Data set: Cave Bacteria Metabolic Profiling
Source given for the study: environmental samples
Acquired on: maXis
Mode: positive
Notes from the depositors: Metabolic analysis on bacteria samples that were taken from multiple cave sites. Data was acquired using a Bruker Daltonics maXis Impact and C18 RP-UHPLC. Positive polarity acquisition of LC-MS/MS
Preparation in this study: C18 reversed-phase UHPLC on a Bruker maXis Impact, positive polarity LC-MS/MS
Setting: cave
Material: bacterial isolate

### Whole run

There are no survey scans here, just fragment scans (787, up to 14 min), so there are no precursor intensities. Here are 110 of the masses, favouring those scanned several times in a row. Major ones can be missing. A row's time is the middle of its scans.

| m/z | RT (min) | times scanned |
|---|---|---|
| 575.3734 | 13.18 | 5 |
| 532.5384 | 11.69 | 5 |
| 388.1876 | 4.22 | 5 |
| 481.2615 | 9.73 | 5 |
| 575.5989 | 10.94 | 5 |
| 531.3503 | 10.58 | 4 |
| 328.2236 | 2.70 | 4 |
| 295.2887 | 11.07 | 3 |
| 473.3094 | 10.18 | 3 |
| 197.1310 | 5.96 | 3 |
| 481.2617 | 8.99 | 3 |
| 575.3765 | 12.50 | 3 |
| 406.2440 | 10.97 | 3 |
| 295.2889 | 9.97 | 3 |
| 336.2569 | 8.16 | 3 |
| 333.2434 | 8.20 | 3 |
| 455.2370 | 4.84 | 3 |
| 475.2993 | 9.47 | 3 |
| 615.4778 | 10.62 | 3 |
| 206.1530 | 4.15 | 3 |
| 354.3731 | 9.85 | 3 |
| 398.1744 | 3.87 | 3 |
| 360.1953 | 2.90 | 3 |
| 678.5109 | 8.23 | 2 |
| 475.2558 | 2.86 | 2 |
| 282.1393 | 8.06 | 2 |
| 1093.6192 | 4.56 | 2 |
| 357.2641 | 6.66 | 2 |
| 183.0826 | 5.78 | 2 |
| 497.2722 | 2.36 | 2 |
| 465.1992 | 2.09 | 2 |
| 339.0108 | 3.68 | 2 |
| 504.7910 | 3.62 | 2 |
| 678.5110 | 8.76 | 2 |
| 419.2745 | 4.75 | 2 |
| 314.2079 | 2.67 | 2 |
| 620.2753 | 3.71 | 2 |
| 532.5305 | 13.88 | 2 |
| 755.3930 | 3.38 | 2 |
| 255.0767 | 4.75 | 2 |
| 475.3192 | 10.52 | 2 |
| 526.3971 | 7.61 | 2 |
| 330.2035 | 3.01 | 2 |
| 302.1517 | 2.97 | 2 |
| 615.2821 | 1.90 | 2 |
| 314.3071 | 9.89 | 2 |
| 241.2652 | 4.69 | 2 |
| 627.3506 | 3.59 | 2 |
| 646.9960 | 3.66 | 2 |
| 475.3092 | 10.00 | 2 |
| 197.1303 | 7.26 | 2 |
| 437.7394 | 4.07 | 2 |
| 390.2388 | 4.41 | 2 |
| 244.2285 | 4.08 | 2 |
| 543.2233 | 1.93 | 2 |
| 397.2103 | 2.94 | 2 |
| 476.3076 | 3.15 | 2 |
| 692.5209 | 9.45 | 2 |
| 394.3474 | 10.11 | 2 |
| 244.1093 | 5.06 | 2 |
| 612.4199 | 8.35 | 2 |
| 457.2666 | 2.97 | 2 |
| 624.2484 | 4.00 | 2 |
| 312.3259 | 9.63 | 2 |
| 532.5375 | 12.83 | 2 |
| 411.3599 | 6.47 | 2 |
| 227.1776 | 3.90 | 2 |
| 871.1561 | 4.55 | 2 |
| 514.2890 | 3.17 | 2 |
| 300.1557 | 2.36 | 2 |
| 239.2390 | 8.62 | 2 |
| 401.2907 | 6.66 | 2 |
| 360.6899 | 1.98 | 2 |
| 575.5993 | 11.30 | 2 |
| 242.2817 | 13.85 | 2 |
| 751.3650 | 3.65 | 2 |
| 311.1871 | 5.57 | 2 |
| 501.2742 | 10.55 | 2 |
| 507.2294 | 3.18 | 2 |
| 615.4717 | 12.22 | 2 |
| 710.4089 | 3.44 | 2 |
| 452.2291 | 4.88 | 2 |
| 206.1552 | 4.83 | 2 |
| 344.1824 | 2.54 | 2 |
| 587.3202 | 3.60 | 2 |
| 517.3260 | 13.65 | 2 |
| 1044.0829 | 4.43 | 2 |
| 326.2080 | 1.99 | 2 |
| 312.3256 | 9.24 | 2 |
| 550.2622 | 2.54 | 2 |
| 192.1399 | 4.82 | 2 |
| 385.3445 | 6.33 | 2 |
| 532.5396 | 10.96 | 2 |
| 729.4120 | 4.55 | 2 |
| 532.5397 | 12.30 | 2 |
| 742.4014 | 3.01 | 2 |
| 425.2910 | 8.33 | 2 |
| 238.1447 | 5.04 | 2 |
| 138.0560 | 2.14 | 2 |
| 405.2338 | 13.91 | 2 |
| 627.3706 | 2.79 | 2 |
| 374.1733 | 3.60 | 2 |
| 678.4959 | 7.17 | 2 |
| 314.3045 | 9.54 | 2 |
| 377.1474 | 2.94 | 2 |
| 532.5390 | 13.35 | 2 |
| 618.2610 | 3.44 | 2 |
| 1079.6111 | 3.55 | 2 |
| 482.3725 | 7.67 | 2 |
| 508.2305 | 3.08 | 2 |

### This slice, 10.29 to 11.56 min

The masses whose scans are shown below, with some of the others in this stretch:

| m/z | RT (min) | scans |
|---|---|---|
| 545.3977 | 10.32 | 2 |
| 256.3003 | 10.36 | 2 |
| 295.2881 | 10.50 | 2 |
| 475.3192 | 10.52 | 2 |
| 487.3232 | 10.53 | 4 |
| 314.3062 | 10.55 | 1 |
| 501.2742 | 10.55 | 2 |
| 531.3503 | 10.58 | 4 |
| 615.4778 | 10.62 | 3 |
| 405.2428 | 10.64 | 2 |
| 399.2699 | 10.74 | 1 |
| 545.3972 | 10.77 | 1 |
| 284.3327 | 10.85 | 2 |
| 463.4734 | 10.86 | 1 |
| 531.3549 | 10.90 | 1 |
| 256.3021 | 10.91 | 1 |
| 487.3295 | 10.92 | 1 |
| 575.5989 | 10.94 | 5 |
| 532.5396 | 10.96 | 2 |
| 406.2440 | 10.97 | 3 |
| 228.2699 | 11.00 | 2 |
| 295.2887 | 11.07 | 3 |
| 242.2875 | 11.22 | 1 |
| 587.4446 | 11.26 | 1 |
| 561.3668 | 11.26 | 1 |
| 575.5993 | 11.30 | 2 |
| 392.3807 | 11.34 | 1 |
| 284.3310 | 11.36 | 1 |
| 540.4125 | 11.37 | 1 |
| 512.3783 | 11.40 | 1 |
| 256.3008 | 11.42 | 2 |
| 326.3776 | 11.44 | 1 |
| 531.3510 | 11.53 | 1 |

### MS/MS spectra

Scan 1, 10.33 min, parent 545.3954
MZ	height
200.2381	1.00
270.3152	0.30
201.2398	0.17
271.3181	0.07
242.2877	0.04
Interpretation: Ranked ion formulas (unconfirmed): C32H53N2O5+, score 0.09.

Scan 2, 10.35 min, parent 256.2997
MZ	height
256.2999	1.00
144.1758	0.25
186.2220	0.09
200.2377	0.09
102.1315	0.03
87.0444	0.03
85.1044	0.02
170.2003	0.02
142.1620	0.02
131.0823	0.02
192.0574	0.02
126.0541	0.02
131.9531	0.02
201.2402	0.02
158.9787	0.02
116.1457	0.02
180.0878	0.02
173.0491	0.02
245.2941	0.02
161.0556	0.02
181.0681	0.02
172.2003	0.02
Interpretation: Best ion formula, uncertain: C17H38N+. (p = 0.86). Likely class: Organonitrogen compounds.
Peak formulas, by exact mass:
- m/z 256.2999 precursor
- m/z 200.2377 C13H30N+ loss of C4H8
- m/z 186.2220 C12H28N+ loss of C5H10
- m/z 144.1758 C9H22N+

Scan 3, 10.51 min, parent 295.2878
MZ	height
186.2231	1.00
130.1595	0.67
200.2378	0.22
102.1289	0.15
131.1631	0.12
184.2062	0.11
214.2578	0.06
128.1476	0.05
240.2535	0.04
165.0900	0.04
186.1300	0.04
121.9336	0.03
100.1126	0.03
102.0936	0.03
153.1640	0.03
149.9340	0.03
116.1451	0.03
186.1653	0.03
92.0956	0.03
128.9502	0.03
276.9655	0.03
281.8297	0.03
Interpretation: Low-mass fragments fit 130.1595 C8H20N+, 102.1289 C6H16N+.

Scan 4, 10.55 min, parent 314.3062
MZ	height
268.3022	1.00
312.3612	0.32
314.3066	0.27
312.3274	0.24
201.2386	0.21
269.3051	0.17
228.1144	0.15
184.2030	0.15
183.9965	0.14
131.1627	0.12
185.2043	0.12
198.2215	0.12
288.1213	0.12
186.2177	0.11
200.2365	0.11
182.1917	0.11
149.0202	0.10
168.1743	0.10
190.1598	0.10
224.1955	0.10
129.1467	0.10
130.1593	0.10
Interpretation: Best ion formula, uncertain: C19H40NO2+. A better scan would help confirm this.

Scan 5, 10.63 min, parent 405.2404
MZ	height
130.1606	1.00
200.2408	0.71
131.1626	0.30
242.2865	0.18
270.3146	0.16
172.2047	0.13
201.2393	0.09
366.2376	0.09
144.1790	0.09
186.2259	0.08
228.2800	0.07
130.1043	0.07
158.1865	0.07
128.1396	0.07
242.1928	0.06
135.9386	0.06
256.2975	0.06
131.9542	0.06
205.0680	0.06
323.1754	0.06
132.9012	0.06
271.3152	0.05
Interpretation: Low-mass fragments fit 172.2047 C11H26N+, 130.1606 C8H20N+.

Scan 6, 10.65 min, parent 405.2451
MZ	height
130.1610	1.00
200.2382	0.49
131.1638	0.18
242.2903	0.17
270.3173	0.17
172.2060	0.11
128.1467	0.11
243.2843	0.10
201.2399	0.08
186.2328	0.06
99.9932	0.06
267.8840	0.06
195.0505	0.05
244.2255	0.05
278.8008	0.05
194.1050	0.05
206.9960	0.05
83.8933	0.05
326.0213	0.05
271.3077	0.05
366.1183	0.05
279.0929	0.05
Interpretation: Low-mass fragments fit 172.2060 C11H26N+, 130.1610 C8H20N+.

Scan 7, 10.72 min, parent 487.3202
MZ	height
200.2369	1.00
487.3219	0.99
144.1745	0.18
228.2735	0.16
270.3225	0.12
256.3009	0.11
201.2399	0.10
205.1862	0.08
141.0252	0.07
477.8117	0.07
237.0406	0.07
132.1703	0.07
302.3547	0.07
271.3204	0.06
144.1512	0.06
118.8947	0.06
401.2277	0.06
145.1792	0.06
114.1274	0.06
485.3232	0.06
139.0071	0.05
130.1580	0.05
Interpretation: Low-mass fragments fit 144.1745 C9H22N+, 144.1512 C7H18N3+, 130.1580 C8H20N+, 114.1274 C7H16N+.

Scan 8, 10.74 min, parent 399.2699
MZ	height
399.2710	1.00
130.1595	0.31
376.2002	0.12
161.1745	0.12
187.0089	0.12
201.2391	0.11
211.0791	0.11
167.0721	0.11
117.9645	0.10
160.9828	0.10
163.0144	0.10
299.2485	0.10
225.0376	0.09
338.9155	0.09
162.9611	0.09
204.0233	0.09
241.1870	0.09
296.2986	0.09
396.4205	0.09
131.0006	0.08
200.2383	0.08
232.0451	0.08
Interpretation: Low-mass fragments fit 161.1745 C7H21N4+, 130.1595 C8H20N+.

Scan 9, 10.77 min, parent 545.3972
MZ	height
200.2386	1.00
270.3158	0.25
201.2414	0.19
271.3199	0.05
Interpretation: Ranked ion formulas (unconfirmed): C29H57N2O5S+, score 0.09.

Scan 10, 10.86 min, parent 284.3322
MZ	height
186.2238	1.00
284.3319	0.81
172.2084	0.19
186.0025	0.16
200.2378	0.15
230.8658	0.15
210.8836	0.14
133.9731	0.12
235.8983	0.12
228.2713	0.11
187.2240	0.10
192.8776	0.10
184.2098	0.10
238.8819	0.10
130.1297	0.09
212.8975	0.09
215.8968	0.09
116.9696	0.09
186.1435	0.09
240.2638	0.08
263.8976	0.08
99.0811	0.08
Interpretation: Best ion formula, uncertain: C19H42N+. A better scan would help confirm this. (p = 0.78).
Peak formulas, by exact mass:
- m/z 284.3319 precursor
- m/z 228.2713 C15H34N+ loss of C4H8
- m/z 200.2378 C13H30N+ loss of C6H12
- m/z 186.2238 C12H28N+ loss of C7H14

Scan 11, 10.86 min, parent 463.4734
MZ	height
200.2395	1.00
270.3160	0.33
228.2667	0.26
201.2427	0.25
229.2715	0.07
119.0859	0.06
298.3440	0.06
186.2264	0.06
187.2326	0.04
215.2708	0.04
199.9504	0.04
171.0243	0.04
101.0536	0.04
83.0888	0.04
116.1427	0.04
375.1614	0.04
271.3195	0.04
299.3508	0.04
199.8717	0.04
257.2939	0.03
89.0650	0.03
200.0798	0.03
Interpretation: Ranked ion formulas (unconfirmed): C29H59N4+, score 0.15.

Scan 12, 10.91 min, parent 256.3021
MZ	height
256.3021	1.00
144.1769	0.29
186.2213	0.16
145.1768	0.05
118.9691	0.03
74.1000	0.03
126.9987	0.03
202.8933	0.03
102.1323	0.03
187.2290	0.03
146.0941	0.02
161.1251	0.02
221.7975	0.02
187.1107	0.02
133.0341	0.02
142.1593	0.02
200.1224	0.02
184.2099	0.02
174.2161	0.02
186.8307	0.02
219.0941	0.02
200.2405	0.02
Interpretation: Best ion formula, uncertain: C17H38N+. A better scan would help confirm this.

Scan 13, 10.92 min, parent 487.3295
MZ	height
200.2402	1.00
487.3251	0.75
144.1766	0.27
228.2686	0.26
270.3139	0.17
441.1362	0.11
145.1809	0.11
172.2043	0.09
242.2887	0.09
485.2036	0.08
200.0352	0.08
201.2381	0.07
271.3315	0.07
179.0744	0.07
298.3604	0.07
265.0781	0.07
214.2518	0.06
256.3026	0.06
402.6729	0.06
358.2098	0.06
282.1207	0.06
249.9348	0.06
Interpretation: Low-mass fragments fit 172.2043 C11H26N+, 144.1766 C9H22N+.

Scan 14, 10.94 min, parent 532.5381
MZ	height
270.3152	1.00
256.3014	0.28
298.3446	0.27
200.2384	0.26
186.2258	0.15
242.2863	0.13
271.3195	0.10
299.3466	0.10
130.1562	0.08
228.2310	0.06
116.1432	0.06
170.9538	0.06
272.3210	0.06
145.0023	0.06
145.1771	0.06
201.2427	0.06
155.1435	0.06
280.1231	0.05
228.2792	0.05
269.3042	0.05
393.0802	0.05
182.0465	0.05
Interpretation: Low-mass fragments fit 116.1432 C7H18N+.

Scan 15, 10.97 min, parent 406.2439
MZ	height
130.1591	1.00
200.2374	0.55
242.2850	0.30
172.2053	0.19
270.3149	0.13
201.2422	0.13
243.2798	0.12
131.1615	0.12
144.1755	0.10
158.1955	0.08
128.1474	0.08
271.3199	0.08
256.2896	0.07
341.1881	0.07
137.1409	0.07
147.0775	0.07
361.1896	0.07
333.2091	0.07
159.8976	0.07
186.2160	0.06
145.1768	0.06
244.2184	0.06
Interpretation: Low-mass fragments fit 172.2053 C11H26N+, 144.1755 C9H22N+, 130.1591 C8H20N+.

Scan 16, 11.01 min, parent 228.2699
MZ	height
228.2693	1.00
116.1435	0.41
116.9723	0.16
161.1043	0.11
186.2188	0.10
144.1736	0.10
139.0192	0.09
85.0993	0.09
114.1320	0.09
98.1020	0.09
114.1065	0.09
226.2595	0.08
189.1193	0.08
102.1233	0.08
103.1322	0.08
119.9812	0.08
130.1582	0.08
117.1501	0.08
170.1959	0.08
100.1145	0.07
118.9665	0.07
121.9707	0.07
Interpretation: Best ion formula, uncertain: C15H34N+. A better scan would help confirm this.

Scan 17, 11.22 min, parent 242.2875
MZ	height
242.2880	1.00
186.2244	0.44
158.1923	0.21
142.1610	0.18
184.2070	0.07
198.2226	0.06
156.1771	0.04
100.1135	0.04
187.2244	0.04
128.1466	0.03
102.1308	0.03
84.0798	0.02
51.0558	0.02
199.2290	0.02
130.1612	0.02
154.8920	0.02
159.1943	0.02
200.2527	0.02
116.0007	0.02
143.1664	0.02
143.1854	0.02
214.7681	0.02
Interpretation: Neutral losses: C4H8 to 186.2244. Low-mass fragments fit 158.1923 C10H24N+, 142.1610 C9H20N+, 100.1135 C6H14N+.

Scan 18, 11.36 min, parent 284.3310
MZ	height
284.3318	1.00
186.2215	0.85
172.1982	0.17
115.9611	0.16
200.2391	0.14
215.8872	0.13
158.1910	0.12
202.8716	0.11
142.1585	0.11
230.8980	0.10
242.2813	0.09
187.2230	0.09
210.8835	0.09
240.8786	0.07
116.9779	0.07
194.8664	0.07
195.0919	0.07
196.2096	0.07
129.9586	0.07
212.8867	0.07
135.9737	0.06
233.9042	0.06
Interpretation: Best ion formula, uncertain: C19H42N+. (p = 0.70). Likely class: Organonitrogen compounds.
Peak formulas, by exact mass:
- m/z 284.3318 precursor
- m/z 200.2391 C13H30N+ loss of C6H12
- m/z 186.2215 C12H28N+ loss of C7H14
- m/z 158.1910 C10H24N+
- m/z 142.1585 C9H20N+

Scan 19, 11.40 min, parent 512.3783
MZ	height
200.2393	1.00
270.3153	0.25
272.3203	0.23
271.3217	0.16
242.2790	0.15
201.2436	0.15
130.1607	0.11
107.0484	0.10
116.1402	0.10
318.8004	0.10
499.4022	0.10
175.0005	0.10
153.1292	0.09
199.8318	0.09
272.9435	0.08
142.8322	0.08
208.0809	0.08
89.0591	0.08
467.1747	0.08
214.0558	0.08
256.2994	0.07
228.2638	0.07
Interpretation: Low-mass fragments fit 153.1292 C10H17O+, 130.1607 C8H20N+, 89.0591 C4H9O2+.

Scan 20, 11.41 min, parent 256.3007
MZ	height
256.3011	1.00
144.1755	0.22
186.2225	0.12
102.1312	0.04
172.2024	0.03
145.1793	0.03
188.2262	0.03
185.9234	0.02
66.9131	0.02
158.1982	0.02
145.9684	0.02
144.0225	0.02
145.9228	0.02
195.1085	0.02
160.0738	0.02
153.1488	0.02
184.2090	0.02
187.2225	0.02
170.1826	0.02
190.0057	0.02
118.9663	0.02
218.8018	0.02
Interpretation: Best ion formula, uncertain: C17H38N+. (p = 0.80). Likely class: Organonitrogen compounds.
Peak formulas, by exact mass:
- m/z 256.3011 precursor
- m/z 186.2225 C12H28N+ loss of C5H10
- m/z 144.1755 C9H22N+

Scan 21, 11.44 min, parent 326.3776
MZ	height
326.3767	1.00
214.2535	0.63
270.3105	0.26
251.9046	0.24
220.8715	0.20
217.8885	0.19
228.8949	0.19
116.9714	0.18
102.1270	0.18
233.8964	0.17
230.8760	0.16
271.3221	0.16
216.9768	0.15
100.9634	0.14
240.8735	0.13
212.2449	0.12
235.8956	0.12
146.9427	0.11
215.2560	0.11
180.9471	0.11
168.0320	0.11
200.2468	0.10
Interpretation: Best ion formula, uncertain: C22H48N+. Much of the strong signal is not assigned to this ion.

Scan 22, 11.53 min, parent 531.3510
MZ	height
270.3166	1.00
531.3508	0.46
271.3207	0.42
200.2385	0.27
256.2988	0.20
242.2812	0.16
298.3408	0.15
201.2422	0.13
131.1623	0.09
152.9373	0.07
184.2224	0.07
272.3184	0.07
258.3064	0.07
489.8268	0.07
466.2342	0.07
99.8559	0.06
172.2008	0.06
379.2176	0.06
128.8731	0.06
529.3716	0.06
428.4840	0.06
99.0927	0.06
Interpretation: Low-mass fragments fit 99.0927 C5H11N2+.

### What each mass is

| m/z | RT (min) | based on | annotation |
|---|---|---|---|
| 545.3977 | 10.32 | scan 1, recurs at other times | unassigned (perhaps background, or a peak's tail) |
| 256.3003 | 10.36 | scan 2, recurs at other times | tentatively C17H38N+ (perhaps background, or a peak's tail) |
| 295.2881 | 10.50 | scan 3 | unassigned |
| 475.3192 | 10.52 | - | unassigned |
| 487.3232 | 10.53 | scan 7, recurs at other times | unassigned (perhaps background, or a peak's tail) |
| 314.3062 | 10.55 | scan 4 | tentatively C19H40NO2+ |
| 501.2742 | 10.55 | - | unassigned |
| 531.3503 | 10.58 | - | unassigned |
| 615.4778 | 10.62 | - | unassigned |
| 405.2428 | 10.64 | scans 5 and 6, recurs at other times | unassigned (perhaps background, or a peak's tail) |
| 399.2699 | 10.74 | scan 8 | unassigned |
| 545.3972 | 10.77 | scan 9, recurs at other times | unassigned (perhaps background, or a peak's tail) |
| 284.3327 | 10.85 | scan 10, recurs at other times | tentatively C19H42N+ (perhaps background, or a peak's tail) |
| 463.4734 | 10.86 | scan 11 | unassigned |
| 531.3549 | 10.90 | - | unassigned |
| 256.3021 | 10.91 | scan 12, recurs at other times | tentatively C17H38N+ (perhaps background, or a peak's tail) |
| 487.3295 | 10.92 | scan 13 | unassigned |
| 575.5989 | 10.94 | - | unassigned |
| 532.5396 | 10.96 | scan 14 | unassigned |
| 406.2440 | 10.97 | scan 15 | unassigned |
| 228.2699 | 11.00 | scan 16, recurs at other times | tentatively C15H34N+ (perhaps background, or a peak's tail) |
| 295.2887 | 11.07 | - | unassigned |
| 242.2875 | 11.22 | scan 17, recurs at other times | unassigned (perhaps background, or a peak's tail) |
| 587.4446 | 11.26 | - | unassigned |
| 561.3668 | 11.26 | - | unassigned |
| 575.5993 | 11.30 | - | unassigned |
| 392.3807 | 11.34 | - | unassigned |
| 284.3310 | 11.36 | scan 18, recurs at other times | tentatively C19H42N+ (perhaps background, or a peak's tail) |
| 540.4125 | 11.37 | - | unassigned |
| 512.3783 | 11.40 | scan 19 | unassigned |
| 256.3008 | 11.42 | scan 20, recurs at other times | tentatively C17H38N+ (perhaps background, or a peak's tail) |
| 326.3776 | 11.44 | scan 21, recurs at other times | tentatively C22H48N+ (the spectrum may be mixed) (perhaps background, or a peak's tail) |
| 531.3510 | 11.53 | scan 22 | unassigned |